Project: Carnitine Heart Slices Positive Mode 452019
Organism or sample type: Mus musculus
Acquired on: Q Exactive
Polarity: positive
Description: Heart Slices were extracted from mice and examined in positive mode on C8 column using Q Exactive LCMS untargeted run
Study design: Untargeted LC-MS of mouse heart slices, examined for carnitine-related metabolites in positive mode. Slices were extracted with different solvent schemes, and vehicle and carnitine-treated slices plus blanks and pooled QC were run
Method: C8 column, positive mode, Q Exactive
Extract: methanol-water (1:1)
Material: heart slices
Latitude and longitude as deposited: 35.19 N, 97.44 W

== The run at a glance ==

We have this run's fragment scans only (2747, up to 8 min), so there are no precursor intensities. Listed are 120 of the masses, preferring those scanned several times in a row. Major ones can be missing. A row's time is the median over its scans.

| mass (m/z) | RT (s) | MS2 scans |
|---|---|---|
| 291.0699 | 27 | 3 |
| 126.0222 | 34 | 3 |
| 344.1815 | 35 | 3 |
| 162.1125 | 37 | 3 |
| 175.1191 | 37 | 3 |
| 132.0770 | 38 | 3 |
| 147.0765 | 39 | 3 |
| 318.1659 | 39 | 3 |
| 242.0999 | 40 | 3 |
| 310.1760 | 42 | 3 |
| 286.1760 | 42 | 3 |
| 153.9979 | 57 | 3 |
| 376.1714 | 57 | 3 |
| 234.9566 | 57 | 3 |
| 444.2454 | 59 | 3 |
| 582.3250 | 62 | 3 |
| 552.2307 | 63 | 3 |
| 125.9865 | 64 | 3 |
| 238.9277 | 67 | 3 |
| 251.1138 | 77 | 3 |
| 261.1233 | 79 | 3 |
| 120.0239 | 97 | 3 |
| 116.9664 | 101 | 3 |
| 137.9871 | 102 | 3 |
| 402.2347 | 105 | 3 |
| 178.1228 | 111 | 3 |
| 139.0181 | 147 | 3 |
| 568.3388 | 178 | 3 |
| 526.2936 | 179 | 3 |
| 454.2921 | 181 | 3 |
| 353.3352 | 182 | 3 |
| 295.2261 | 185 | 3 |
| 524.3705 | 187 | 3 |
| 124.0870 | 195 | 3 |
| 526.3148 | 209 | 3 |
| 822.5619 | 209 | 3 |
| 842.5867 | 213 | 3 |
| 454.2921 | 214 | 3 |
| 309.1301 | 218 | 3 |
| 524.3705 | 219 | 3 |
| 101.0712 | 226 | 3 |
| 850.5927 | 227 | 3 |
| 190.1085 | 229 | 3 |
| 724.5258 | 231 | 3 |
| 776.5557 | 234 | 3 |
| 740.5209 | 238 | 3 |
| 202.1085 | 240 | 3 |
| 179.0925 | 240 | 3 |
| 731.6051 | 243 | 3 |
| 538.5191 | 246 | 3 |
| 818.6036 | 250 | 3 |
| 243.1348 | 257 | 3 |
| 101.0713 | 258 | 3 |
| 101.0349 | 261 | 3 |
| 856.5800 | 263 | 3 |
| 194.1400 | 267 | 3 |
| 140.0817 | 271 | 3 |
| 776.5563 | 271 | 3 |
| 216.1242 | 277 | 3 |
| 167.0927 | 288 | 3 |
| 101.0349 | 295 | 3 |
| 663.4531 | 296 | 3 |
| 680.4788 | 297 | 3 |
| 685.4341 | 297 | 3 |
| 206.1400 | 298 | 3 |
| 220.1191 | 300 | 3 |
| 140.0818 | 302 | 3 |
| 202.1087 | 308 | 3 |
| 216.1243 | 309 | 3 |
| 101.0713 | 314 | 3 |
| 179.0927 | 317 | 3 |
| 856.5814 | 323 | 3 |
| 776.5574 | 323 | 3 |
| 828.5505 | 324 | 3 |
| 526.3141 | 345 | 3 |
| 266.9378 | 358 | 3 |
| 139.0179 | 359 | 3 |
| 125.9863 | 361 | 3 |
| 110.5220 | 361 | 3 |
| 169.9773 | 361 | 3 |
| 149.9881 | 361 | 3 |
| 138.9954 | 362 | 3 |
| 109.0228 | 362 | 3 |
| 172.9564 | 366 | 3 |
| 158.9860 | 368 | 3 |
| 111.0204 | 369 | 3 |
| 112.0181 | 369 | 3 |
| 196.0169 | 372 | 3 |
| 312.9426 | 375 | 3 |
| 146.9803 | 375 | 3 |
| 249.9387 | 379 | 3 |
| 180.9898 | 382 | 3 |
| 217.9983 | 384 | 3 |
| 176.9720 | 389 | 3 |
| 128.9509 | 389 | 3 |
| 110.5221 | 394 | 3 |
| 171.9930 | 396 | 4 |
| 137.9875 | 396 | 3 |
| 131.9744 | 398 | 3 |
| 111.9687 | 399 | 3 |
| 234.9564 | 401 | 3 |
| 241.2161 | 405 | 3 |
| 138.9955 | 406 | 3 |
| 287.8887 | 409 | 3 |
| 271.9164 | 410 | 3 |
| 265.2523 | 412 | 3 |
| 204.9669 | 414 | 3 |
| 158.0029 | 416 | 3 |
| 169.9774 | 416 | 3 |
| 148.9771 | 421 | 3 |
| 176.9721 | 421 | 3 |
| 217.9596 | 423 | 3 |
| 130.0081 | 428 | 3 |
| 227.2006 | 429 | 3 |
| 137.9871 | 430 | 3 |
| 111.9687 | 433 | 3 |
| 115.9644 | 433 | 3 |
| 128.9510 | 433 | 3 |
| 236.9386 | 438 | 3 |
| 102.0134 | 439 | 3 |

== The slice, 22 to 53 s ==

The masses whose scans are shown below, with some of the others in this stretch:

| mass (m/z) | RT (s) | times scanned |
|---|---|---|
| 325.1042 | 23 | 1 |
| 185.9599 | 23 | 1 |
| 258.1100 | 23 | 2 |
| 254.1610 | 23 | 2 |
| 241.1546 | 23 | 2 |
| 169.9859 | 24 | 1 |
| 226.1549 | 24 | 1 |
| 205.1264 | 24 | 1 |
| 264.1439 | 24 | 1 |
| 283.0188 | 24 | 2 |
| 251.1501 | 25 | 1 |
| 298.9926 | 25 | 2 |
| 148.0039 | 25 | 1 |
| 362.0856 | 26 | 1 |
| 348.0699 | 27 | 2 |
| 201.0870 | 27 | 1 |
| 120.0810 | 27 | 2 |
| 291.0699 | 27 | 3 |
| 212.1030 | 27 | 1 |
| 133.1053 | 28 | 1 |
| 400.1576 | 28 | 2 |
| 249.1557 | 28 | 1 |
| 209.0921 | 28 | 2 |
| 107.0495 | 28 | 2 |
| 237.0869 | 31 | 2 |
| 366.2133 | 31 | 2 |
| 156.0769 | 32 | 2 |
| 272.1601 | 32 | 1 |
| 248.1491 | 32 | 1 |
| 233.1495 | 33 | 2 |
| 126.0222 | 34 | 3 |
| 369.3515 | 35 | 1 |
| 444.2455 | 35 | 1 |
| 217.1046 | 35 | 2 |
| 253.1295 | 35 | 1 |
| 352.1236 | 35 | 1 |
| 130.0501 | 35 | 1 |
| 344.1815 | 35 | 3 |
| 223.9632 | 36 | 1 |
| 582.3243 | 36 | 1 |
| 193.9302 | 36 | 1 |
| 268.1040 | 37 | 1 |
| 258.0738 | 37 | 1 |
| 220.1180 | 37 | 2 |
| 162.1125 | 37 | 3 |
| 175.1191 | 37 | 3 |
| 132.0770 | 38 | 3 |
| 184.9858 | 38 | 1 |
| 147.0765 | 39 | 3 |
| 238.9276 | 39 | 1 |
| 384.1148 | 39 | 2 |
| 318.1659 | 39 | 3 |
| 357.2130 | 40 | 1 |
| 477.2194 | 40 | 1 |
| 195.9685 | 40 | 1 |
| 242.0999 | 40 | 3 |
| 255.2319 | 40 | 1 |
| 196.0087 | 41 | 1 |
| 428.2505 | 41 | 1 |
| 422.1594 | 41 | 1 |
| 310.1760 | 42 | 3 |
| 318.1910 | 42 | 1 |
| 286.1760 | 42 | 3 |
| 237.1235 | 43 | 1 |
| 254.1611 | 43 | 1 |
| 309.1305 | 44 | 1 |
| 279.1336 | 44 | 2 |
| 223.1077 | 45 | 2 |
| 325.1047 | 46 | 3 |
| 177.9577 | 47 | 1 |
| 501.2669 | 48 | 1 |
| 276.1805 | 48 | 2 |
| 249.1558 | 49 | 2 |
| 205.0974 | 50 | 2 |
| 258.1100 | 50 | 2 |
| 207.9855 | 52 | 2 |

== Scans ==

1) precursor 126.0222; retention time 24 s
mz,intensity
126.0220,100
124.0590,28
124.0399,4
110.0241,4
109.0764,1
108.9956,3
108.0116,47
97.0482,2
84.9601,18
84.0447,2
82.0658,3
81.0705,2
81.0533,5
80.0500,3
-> Taurine, NCCS(=O)(=O)O; C2H7NO3S, [M+H]+. No standard was run.

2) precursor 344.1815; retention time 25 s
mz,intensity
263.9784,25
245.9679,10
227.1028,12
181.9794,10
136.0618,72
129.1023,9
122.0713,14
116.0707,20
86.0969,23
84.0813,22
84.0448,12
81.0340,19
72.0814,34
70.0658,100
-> Ion C15H26N3O6+, likely [M+H]+ of C15H25N3O6; structure open. (p = 0.78).
Candidates for C15H25N3O6 [M+H]+, with the chance of each: Pro-Glu-Val, CC(C)C(NC(=O)C(CCC(=O)O)NC(=O)C1CCCN1)C(=O)O, p=0.10; Val-Pro-Glu, CC(C)C(N)C(=O)N1CCCC1C(=O)NC(CCC(=O)O)C(=O)O, p=0.07; Glu-Val-Pro, CC(C)C(NC(=O)C(N)CCC(=O)O)C(=O)N1CCCC1C(=O)O, p=0.06; Val-Glu-Pro, CC(C)C(N)C(=O)NC(CCC(=O)O)C(=O)N1CCCC1C(=O)O, p=0.05; other, p=0.72
Assigned peaks: m/z 70.0658 C4H8N+; m/z 72.0814 C4H10N+; m/z 81.0340 C5H5O+; m/z 84.0448 C4H6NO+; m/z 84.0813 C5H10N+; m/z 86.0969 C5H12N+; m/z 116.0707 C5H10NO2+; m/z 122.0713 C6H8N3+; m/z 129.1023 C6H13N2O+; m/z 136.0618 C4H10NO4+; m/z 227.1028 C10H15N2O4+ (C5H11NO2 lost)

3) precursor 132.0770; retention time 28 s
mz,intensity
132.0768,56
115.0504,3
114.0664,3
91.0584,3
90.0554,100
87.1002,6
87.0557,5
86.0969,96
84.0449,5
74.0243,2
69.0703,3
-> Likely Creatine, CN(CC(=O)O)C(=N)N (C4H9N3O2, [M+H]+). (p = 0.88). Class: Carboxylic acids and derivatives.
Candidates for C4H9N3O2 [M+H]+, with the chance of each: Creatine, CN(CC(=O)O)C(=N)N, p=0.88; other, p=0.12
Assigned peaks: m/z 87.0557 C3H7N2O+ (CH3NO lost); m/z 90.0554 C3H8NO2+ (CH2N2 lost); m/z 132.0768 precursor

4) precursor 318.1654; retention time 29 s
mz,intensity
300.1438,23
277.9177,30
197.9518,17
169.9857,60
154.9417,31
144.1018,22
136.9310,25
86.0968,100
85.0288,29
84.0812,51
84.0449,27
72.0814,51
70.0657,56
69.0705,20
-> Ion C13H24N3O6+, likely [M+H]+ of C13H23N3O6; structure open. (p = 0.74).
Candidates for C13H23N3O6 [M+H]+, with the chance of each: Leu-Gly-Glu, CC(C)CC(N)C(=O)NCC(=O)NC(CCC(=O)O)C(=O)O, p=0.10; Ile-Gly-Glu, CCC(C)C(N)C(=O)NCC(=O)NC(CCC(=O)O)C(=O)O, p=0.05; Gly-Leu-Glu, CC(C)CC(NC(=O)CN)C(=O)NC(CCC(=O)O)C(=O)O, p=0.04; other, p=0.81
Assigned peaks: m/z 69.0705 C5H9+; m/z 70.0657 C4H8N+; m/z 72.0814 C4H10N+; m/z 84.0449 C4H6NO+; m/z 84.0812 C5H10N+; m/z 85.0288 C4H5O2+; m/z 86.0968 C5H12N+; m/z 144.1018 C7H14NO2+ (C6H10N2O4 lost)

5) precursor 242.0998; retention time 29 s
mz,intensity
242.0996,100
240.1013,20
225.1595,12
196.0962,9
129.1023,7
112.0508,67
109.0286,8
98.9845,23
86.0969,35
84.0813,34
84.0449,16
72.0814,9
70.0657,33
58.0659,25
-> Best ion formula, uncertain: C9H17NNaO5+. (p = 0.71).
Candidates for C9H17NO5 [M+Na]+, with the chance of each: pantothenic acid, CC(C)(CO)C(O)C(=O)NCCC(=O)O, p=0.17; other, p=0.83
Assigned peaks: m/z 58.0659 C3H8N+ (C6H9NaO5 lost); m/z 70.0657 C4H8N+ (C5H9NaO5 lost); m/z 72.0814 C4H10N+ (C5H7NaO5 lost); m/z 84.0449 C4H6NO+ (C5H11NaO4 lost); m/z 84.0813 C5H10N+ (C4H7NaO5 lost); m/z 86.0969 C5H12N+ (C4H5NaO5 lost); m/z 109.0286 C6H5O2+; m/z 242.0996 precursor

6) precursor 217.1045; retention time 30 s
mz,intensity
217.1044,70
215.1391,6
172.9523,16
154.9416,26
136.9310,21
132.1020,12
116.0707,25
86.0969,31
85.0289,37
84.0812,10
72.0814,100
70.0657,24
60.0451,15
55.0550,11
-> Fragments with one fitting formula: 86.0969 C5H12N+, 84.0812 C5H10N+, 55.0550 C4H7+. No confident formula. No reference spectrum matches.

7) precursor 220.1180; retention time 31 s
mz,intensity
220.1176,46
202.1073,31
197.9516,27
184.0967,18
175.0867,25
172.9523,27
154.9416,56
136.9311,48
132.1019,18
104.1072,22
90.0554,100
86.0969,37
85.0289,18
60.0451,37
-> Likely pantothenic acid, CC(C)(CO)C(O)C(=O)NCCC(=O)O (C9H17NO5, [M+H]+). (p = 0.84).
Candidates for C9H17NO5 [M+H]+, with the chance of each: pantothenic acid, CC(C)(CO)C(O)C(=O)NCCC(=O)O, p=0.84; other, p=0.16
Assigned peaks: m/z 60.0451 C2H6NO+ (C7H12O4 lost); m/z 85.0289 C4H5O2+ (C5H13NO3 lost); m/z 86.0969 C5H12N+ (C4H6O5 lost); m/z 90.0554 C3H8NO2+ (C6H10O3 lost); m/z 104.1072 C5H14NO+ (C4H4O4 lost); m/z 132.1019 C6H14NO2+ (C3H4O3 lost); m/z 184.0967 C9H14NO3+ (2 H2O lost); m/z 202.1073 C9H16NO4+ (H2O lost); m/z 220.1176 precursor

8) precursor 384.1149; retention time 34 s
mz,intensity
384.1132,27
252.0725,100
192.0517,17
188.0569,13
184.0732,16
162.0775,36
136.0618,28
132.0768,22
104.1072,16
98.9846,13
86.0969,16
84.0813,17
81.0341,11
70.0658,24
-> Likely S-N6-succinyladenosine, O=C(O)CC(Nc1ncnc2c1ncn2C1OC(CO)C(O)C1O)C(=O)O (C14H17N5O8, [M+H]+). (p = 0.82).
Candidates for C14H17N5O8 [M+H]+, with the chance of each: S-N6-succinyladenosine, O=C(O)CC(Nc1ncnc2c1ncn2C1OC(CO)C(O)C1O)C(=O)O, p=0.82; other, p=0.18
Assigned peaks: m/z 70.0658 C4H8N+; m/z 81.0341 C5H5O+; m/z 84.0813 C5H10N+; m/z 86.0969 C5H12N+; m/z 132.0768 C4H10N3O2+; m/z 384.1132 precursor

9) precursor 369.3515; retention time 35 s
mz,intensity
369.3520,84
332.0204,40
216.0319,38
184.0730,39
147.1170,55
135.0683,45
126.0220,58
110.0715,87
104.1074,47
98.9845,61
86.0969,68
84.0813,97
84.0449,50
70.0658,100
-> Fragments with one fitting formula: 147.1170 C11H15+, 110.0715 C5H8N3+, 104.1074 C5H14NO+, 86.0969 C5H12N+, 84.0813 C5H10N+, 84.0449 C4H6NO+, 70.0658 C4H8N+. No confident formula. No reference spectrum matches.

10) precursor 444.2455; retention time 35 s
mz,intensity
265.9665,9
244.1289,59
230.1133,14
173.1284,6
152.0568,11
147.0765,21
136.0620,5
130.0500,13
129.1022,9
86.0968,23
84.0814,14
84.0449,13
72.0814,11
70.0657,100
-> Fragments with one fitting formula: 147.0765 C5H11N2O3+, 130.0500 C5H8NO3+, 86.0968 C5H12N+, 84.0814 C5H10N+, 84.0449 C4H6NO+, 72.0814 C4H10N+, 70.0657 C4H8N+. No confident formula. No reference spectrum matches.

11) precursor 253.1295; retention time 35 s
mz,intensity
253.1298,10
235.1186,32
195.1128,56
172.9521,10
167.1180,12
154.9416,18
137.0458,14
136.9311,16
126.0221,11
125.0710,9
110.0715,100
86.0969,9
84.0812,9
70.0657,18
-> [M+H]+ of C11H16N4O3; a weak lead is Histidylproline, NC(Cc1c[nH]cn1)C(=O)N1CCCC1C(=O)O or something close to it. (p = 0.54). Class: Carboxylic acids and derivatives.
Candidates for C11H16N4O3 [M+H]+, with the chance of each: Histidylproline, NC(Cc1c[nH]cn1)C(=O)N1CCCC1C(=O)O, p=0.42; Pro-His, O=C(O)C(Cc1cnc[nH]1)NC(=O)C1CCCN1, p=0.05; other, p=0.53
Assigned peaks: m/z 70.0657 C4H8N+ (C7H9N3O3 lost); m/z 84.0812 C5H10N+ (C6H7N3O3 lost); m/z 86.0969 C5H12N+ (C6H5N3O3 lost); m/z 110.0715 C5H8N3+ (C6H9NO3 lost); m/z 125.0710 C6H9N2O+ (C5H8N2O2 lost); m/z 137.0458 C5H5N4O+ (C6H12O2 lost); m/z 167.1180 C9H15N2O+ (C2H2N2O2 lost); m/z 195.1128 C10H15N2O2+ (CH2N2O lost); m/z 235.1186 C11H15N4O2+ (H2O lost); m/z 253.1298 precursor

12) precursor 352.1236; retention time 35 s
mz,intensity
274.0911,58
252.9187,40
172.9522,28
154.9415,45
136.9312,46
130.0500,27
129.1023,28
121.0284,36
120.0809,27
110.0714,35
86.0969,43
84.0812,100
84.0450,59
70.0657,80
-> Likely N-Acetyl-9-O-acetylneuraminic acid, CC(=O)NC1C(O)CC(O)(C(=O)O)OC1C(O)C(O)COC(C)=O (C13H21NO10, [M+H]+). (p = 0.70).
Candidates for C13H21NO10 [M+H]+, with the chance of each: N-Acetyl-9-O-acetylneuraminic acid, CC(=O)NC1C(O)CC(O)(C(=O)O)OC1C(O)C(O)COC(C)=O, p=0.70; other, p=0.30
Assigned peaks: m/z 70.0657 C4H8N+; m/z 84.0450 C4H6NO+; m/z 84.0812 C5H10N+; m/z 86.0969 C5H12N+; m/z 120.0809 C8H10N+; m/z 121.0284 C7H5O2+; m/z 130.0500 C5H8NO3+

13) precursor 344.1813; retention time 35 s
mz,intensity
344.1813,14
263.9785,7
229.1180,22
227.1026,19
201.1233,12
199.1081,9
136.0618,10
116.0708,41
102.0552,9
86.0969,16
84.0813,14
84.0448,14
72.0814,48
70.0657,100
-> [M+H]+ of C15H25N3O6; a weak lead is Glu-Val-Pro, CC(C)C(NC(=O)C(N)CCC(=O)O)C(=O)N1CCCC1C(=O)O or something close to it. (p = 0.55). Class: Carboxylic acids and derivatives.
Assigned peaks: m/z 70.0657 C4H8N+; m/z 72.0814 C4H10N+; m/z 84.0448 C4H6NO+; m/z 84.0813 C5H10N+; m/z 86.0969 C5H12N+; m/z 102.0552 C4H8NO2+; m/z 116.0708 C5H10NO2+; m/z 136.0618 C4H10NO4+; m/z 199.1081 C9H15N2O3+ (C6H11NO3 lost); m/z 201.1233 C9H17N2O3+ (C6H9NO3 lost); m/z 227.1026 C10H15N2O4+ (C5H11NO2 lost); m/z 229.1180 C10H17N2O4+ (C5H9NO2 lost); m/z 344.1813 precursor

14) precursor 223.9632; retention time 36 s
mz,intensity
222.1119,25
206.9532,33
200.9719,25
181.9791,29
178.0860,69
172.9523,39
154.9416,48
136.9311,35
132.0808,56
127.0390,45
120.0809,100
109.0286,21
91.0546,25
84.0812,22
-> No confident formula. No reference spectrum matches.

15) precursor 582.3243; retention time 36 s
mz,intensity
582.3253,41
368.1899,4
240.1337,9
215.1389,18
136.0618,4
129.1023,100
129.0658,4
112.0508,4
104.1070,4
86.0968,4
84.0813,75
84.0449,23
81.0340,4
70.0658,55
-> Ion C26H44N7O8+, likely [M+H]+ of C26H43N7O8; structure open. (p = 0.91).
Candidates for C26H43N7O8 [M+H]+, with the chance of each: CC(C)C(NC(=O)C1CCCN1C(=O)C(CCCCN)NC(=O)C(CCC(N)=O)NC(=O)C1CCC(=O)N1)C(=O)O (in silico), p=0.21; other, p=0.79
Assigned peaks: m/z 70.0658 C4H8N+; m/z 84.0449 C4H6NO+; m/z 84.0813 C5H10N+; m/z 112.0508 C4H6N3O+; m/z 129.1023 C6H13N2O+; m/z 215.1389 C10H19N2O3+; m/z 368.1899 C11H26N7O7+; m/z 582.3253 precursor

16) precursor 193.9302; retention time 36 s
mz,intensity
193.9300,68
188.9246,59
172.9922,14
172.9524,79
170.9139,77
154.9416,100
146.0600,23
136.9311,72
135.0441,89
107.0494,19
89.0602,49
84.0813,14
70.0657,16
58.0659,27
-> No confident formula. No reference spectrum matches.

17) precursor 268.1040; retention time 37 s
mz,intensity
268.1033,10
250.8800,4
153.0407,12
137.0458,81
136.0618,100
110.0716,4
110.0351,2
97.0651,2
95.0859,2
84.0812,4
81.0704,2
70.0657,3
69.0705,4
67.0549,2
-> Likely Adenosine, Nc1ncnc2c1ncn2C1OC(CO)C(O)C1O (C10H13N5O4, [M+H]+). This scan alone may not settle the call. (p = 0.76).
Candidates for C10H13N5O4 [M+H]+, with the chance of each: Adenosine, Nc1ncnc2c1ncn2C1OC(CO)C(O)C1O, p=0.76; other, p=0.24
Assigned peaks: m/z 84.0812 C5H10N+ (C5H4N4O4 lost); m/z 136.0618 C5H6N5+ protonated adenine; m/z 137.0458 C5H5N4O+ (C5H9NO3 lost); m/z 153.0407 C5H5N4O2+ (C5H9NO2 lost); m/z 268.1033 precursor

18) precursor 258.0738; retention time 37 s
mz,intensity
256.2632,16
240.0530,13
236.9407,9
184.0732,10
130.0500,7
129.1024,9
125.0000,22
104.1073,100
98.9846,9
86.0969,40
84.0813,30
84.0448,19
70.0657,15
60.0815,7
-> Comes out with scan 7, and the two masses fit one molecule, C9H17NO5, as [M+H]+ there and [M+K]+ here. Without that clue: Losses from the precursor: C2H2O3 to 184.0732. Fragments with one fitting formula: 130.0500 C5H8NO3+, 104.1073 C5H14NO+, 86.0969 C5H12N+, 84.0813 C5H10N+, 84.0448 C4H6NO+, 70.0657 C4H8N+, 60.0815 C3H10N+. Tentative formulas, best first: C7H17NO7P+, score 0.25. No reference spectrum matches.

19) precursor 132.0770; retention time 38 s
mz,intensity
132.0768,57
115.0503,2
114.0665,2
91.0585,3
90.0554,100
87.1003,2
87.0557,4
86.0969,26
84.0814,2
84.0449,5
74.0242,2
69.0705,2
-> Likely Creatine, CN(CC(=O)O)C(=N)N (C4H9N3O2, [M+H]+). (p = 0.89). Class: Carboxylic acids and derivatives.
Candidates for C4H9N3O2 [M+H]+, with the chance of each: Creatine, CN(CC(=O)O)C(=N)N, p=0.89; other, p=0.11
Assigned peaks: m/z 87.0557 C3H7N2O+ (CH3NO lost); m/z 90.0554 C3H8NO2+ (CH2N2 lost); m/z 132.0768 precursor

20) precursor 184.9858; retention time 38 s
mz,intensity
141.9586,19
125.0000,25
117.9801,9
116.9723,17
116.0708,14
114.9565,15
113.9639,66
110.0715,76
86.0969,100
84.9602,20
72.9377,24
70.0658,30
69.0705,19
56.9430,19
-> Reads as inorganic or metal-containing ion. This scan alone may not settle the call. (p = 0.78)

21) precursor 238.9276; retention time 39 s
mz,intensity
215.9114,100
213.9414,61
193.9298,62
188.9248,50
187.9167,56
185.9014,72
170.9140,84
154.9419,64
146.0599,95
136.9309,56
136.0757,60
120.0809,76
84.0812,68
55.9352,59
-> Reads as inorganic or metal-containing ion. (p = 0.80)

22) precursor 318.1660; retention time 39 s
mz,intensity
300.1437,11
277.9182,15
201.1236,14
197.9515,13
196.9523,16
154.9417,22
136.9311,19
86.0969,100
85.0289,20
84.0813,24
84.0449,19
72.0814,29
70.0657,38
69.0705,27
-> Ion C13H24N3O6+, likely [M+H]+ of C13H23N3O6; structure open. (p = 0.75).
Candidates for C13H23N3O6 [M+H]+, with the chance of each: Leu-Gly-Glu, CC(C)CC(N)C(=O)NCC(=O)NC(CCC(=O)O)C(=O)O, p=0.15; Ile-Asp-Ala, CCC(C)C(N)C(=O)NC(CC(=O)O)C(=O)NC(C)C(=O)O, p=0.10; Leu-Glu-Gly, CC(C)CC(N)C(=O)NC(CCC(=O)O)C(=O)NCC(=O)O, p=0.07; other, p=0.68
Assigned peaks: m/z 69.0705 C5H9+; m/z 70.0657 C4H8N+; m/z 72.0814 C4H10N+; m/z 84.0449 C4H6NO+; m/z 84.0813 C5H10N+; m/z 85.0289 C4H5O2+; m/z 86.0969 C5H12N+; m/z 201.1236 C9H17N2O3+ (C4H7NO3 lost)

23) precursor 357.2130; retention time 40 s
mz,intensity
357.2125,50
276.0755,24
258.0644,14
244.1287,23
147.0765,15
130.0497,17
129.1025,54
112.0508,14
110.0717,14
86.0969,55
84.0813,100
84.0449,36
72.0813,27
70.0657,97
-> Fragments with one fitting formula: 147.0765 C5H11N2O3+, 130.0497 C5H8NO3+, 129.1025 C6H13N2O+, 112.0508 C4H6N3O+, 86.0969 C5H12N+, 84.0813 C5H10N+, 84.0449 C4H6NO+, 72.0813 C4H10N+, 70.0657 C4H8N+. Tentative formulas, best first: C16H29N4O5+, score 0.31. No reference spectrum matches.

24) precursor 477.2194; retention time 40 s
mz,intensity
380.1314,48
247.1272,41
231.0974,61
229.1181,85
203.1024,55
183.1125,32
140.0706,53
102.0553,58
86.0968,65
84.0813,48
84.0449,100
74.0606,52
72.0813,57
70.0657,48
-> Ion C19H33N4O10+, likely [M+H]+ of C19H32N4O10; structure open. (p = 0.94). Class: Polypeptides.
Candidates for C19H32N4O10 [M+H]+, with the chance of each: CC(C)C(NC(=O)C(CCC(=O)O)NC(=O)C(CCC(=O)O)NC(=O)C(N)C(C)O)C(=O)O (in silico), p=0.16; other, p=0.84
Assigned peaks: m/z 70.0657 C4H8N+; m/z 72.0813 C4H10N+; m/z 74.0606 C3H8NO+; m/z 84.0449 C4H6NO+; m/z 84.0813 C5H10N+; m/z 86.0968 C5H12N+; m/z 102.0553 C4H8NO2+; m/z 140.0706 C7H10NO2+; m/z 183.1125 C9H15N2O2+; m/z 203.1024 C8H15N2O4+; m/z 229.1181 C10H17N2O4+; m/z 231.0974 C9H15N2O5+; m/z 380.1314 C13H22N3O10+ (C6H11N lost)

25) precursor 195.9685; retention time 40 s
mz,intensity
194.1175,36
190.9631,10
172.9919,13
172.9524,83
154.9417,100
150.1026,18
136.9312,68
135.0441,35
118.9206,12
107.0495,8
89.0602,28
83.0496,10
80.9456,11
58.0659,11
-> Reads as metal adduct ion. (p = 0.55)

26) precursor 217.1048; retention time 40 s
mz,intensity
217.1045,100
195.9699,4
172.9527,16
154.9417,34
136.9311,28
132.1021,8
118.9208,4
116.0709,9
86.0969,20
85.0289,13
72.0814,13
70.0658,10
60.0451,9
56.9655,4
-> Fragments with one fitting formula: 86.0969 C5H12N+, 72.0814 C4H10N+, 70.0658 C4H8N+, 60.0451 C2H6NO+. No confident formula. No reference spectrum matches.

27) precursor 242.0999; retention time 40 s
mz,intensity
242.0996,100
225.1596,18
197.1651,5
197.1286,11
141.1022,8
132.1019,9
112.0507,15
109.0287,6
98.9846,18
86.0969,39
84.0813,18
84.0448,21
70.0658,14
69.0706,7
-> Comes out with scan 7, and together they fit one molecule, C9H17NO5, as [M+H]+ there and [M+Na]+ here. [M+Na]+ of C9H17NO5; best candidate, uncertain: pantothenic acid, CC(C)(CO)C(O)C(=O)NCCC(=O)O. (p = 0.67).
Candidates for C9H17NO5 [M+Na]+, with the chance of each: pantothenic acid, CC(C)(CO)C(O)C(=O)NCCC(=O)O, p=0.67; other, p=0.33
Assigned peaks: m/z 69.0706 C5H9+ (C4H8NNaO5 lost); m/z 70.0658 C4H8N+ (C5H9NaO5 lost); m/z 84.0448 C4H6NO+ (C5H11NaO4 lost); m/z 84.0813 C5H10N+ (C4H7NaO5 lost); m/z 86.0969 C5H12N+ (C4H5NaO5 lost); m/z 109.0287 C6H5O2+; m/z 132.1019 C6H14NO2+ (C3H3NaO3 lost); m/z 242.0996 precursor

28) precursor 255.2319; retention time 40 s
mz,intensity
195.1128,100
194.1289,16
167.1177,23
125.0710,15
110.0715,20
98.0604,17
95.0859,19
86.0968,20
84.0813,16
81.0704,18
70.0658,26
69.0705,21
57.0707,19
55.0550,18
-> Fragments with one fitting formula: 95.0859 C7H11+, 81.0704 C6H9+, 69.0705 C5H9+, 57.0707 C4H9+, 55.0550 C4H7+. No confident formula. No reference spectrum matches.

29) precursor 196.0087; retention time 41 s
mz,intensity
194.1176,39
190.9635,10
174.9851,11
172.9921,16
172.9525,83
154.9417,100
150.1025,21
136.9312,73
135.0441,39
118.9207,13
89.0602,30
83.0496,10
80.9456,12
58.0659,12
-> No confident formula. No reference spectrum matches.

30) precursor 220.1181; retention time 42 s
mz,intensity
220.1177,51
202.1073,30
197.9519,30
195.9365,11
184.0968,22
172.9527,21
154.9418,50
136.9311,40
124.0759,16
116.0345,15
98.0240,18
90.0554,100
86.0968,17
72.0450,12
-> Likely pantothenic acid, CC(C)(CO)C(O)C(=O)NCCC(=O)O (C9H17NO5, [M+H]+). (p = 0.86). Class: Organooxygen compounds.
Candidates for C9H17NO5 [M+H]+, with the chance of each: pantothenic acid, CC(C)(CO)C(O)C(=O)NCCC(=O)O, p=0.86; other, p=0.14
Assigned peaks: m/z 72.0450 C3H6NO+ (C6H12O4 lost); m/z 86.0968 C5H12N+ (C4H6O5 lost); m/z 90.0554 C3H8NO2+ (C6H10O3 lost); m/z 98.0240 C4H4NO2+; m/z 116.0345 C4H6NO3+ (C5H12O2 lost); m/z 124.0759 C7H10NO+; m/z 184.0968 C9H14NO3+ (2 H2O lost); m/z 202.1073 C9H16NO4+ (H2O lost); m/z 220.1177 precursor

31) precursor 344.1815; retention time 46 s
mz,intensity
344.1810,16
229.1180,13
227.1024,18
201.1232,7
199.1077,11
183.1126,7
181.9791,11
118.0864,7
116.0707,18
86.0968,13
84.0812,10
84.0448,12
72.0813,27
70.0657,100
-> [M+H]+ of C15H25N3O6; probably Pro-Glu-Val, CC(C)C(NC(=O)C(CCC(=O)O)NC(=O)C1CCCN1)C(=O)O or a near isomer. (p = 0.74).
Assigned peaks: m/z 70.0657 C4H8N+; m/z 72.0813 C4H10N+; m/z 84.0448 C4H6NO+; m/z 84.0812 C5H10N+; m/z 86.0968 C5H12N+; m/z 116.0707 C5H10NO2+; m/z 118.0864 C5H12NO2+; m/z 183.1126 C9H15N2O2+ (C6H11NO4 lost); m/z 199.1077 C9H15N2O3+ (C6H11NO3 lost); m/z 201.1232 C9H17N2O3+ (C6H9NO3 lost); m/z 227.1024 C10H15N2O4+ (C5H11NO2 lost); m/z 229.1180 C10H17N2O4+ (C5H9NO2 lost); m/z 344.1810 precursor

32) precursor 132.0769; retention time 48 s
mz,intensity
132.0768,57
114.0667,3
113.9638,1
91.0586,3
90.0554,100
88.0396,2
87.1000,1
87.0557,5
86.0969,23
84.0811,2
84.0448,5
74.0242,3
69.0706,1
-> Likely Creatine, CN(CC(=O)O)C(=N)N (C4H9N3O2, [M+H]+). (p = 0.89). Class: Carboxylic acids and derivatives.
Candidates for C4H9N3O2 [M+H]+, with the chance of each: Creatine, CN(CC(=O)O)C(=N)N, p=0.89; other, p=0.11
Assigned peaks: m/z 87.0557 C3H7N2O+ (CH3NO lost); m/z 90.0554 C3H8NO2+ (CH2N2 lost); m/z 132.0768 precursor

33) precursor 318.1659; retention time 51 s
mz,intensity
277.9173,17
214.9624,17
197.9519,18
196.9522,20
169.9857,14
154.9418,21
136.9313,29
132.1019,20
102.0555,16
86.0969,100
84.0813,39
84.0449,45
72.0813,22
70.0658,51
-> Best ion formula, uncertain: C13H24N3O6+. This scan alone may not settle the call. (p = 0.86).
Candidates for C13H23N3O6 [M+H]+, with the chance of each: Glu-Gly-Ile, CCC(C)C(NC(=O)CNC(=O)C(N)CCC(=O)O)C(=O)O, p=0.12; Gly-Glu-Ile, CCC(C)C(NC(=O)C(CCC(=O)O)NC(=O)CN)C(=O)O, p=0.06; Leu-Gly-Glu, CC(C)CC(N)C(=O)NCC(=O)NC(CCC(=O)O)C(=O)O, p=0.04; other, p=0.78
Assigned peaks: m/z 70.0658 C4H8N+; m/z 72.0813 C4H10N+; m/z 84.0449 C4H6NO+; m/z 84.0813 C5H10N+; m/z 86.0969 C5H12N+; m/z 102.0555 C4H8NO2+; m/z 132.1019 C6H14NO2+ (C7H10N2O4 lost)

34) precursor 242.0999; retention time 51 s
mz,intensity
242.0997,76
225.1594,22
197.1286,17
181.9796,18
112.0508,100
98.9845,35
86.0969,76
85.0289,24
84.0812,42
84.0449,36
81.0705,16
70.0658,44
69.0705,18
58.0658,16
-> This mass peaks at the same time as that of scan 7, and the two masses fit one molecule, C9H17NO5, as [M+H]+ there and [M+Na]+ here. That would make the ion C9H17NNaO5+.
Candidates for C9H17NO5 [M+Na]+, with the chance of each: pantothenic acid, CC(C)(CO)C(O)C(=O)NCCC(=O)O, p=0.15; other, p=0.85
Assigned peaks: m/z 58.0658 C3H8N+ (C6H9NaO5 lost); m/z 69.0705 C5H9+ (C4H8NNaO5 lost); m/z 70.0658 C4H8N+ (C5H9NaO5 lost); m/z 81.0705 C6H9+ (C3H8NNaO5 lost); m/z 84.0449 C4H6NO+ (C5H11NaO4 lost); m/z 84.0812 C5H10N+ (C4H7NaO5 lost); m/z 85.0289 C4H5O2+ (C5H12NNaO3 lost); m/z 86.0969 C5H12N+ (C4H5NaO5 lost); m/z 242.0997 precursor

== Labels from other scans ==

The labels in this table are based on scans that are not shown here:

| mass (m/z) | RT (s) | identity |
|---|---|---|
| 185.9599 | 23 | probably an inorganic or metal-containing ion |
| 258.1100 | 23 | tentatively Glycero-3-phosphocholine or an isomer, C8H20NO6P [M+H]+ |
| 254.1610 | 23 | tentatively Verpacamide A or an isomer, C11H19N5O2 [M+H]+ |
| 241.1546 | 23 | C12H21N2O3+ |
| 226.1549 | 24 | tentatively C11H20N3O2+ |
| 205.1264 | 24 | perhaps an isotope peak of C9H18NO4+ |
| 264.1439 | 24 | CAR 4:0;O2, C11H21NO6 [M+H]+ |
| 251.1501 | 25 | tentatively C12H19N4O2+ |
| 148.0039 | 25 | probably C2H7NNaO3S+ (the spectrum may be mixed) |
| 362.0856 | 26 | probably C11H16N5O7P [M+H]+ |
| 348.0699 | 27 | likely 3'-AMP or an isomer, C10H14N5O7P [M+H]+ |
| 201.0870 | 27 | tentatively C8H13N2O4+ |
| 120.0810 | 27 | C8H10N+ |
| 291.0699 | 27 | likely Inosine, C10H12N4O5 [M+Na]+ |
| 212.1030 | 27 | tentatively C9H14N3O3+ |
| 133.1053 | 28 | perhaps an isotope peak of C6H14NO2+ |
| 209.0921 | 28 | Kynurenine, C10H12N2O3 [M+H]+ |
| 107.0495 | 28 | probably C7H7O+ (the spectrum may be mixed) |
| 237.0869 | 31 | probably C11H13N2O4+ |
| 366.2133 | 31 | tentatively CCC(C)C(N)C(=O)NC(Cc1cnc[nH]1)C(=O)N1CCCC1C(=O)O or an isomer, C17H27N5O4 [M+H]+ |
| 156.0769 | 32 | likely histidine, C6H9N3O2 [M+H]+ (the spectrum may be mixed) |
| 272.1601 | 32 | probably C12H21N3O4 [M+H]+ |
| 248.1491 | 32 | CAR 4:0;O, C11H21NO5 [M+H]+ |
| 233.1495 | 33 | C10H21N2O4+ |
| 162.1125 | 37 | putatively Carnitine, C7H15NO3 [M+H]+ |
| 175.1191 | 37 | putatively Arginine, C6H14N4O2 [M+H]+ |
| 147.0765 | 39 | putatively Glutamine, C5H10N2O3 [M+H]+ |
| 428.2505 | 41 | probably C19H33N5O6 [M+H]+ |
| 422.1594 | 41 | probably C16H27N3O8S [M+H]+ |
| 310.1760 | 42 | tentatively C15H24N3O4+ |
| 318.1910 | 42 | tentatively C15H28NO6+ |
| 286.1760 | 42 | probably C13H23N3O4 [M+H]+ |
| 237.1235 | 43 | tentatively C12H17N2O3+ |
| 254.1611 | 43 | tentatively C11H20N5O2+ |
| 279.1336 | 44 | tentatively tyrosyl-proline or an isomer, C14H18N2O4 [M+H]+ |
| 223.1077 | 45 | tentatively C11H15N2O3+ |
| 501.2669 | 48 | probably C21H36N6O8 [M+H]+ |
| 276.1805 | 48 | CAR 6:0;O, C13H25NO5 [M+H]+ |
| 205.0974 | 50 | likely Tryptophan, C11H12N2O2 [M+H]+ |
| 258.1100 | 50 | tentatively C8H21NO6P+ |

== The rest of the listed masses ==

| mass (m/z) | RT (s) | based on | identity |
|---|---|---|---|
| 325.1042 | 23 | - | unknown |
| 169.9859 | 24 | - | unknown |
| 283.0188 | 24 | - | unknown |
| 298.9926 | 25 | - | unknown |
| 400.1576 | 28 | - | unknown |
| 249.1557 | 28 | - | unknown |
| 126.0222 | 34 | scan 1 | likely Taurine, C2H7NO3S [M+H]+ |
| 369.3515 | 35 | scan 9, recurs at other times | unknown (perhaps background, or a peak's tail) |
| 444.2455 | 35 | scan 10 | unknown |
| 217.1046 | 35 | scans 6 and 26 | unknown |
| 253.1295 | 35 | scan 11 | tentatively Histidylproline or an isomer, C11H16N4O3 [M+H]+ |
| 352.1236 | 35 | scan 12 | likely N-Acetyl-9-O-acetylneuraminic acid, C13H21NO10 [M+H]+ |
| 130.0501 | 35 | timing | probably [M+H-NH3]+ of the molecule that gives 147.0765 (putatively Glutamine) |
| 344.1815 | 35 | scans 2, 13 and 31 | likely Pro-Glu-Val or an isomer, C15H25N3O6 [M+H]+ |
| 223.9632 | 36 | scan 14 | unknown |
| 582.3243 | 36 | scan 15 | probably C26H43N7O8 [M+H]+ |
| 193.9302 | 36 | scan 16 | unknown |
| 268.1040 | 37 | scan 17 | likely Adenosine, C10H13N5O4 [M+H]+ |
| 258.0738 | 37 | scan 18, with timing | probably [M+K]+ of the molecule that gives 220.1180 (likely pantothenic acid) |
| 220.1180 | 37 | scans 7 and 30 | likely pantothenic acid, C9H17NO5 [M+H]+ |
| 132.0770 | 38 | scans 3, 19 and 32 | likely Creatine, C4H9N3O2 [M+H]+ |
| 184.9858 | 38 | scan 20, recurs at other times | probably an inorganic or metal-containing ion (perhaps background, or a peak's tail) |
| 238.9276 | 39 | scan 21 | probably an inorganic or metal-containing ion |
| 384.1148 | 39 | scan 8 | likely S-N6-succinyladenosine, C14H17N5O8 [M+H]+ |
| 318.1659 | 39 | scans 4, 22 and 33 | probably C13H23N3O6 [M+H]+ |
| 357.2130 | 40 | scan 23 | unknown |
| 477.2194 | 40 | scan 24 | probably C19H32N4O10 [M+H]+ |
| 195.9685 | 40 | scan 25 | probably a metal adduct ion |
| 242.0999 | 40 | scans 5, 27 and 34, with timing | probably [M+Na]+ of the molecule that gives 220.1180 (likely pantothenic acid) |
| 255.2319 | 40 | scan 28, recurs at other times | unknown (perhaps background, or a peak's tail) |
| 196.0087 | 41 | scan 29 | unknown |
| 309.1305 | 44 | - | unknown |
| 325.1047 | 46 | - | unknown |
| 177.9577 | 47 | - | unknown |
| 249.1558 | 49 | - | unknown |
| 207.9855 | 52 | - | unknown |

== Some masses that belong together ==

- At 37 s, 3 masses probably come from one molecule, likely pantothenic acid (C9H17NO5): 220.1180 [M+H]+, 242.0999 [M+Na]+ and 258.0738 [M+K]+.
- At 39 s, 2 masses probably come from one molecule, putatively Glutamine (C5H10N2O3): 147.0765 [M+H]+ and 130.0501 [M+H-NH3]+.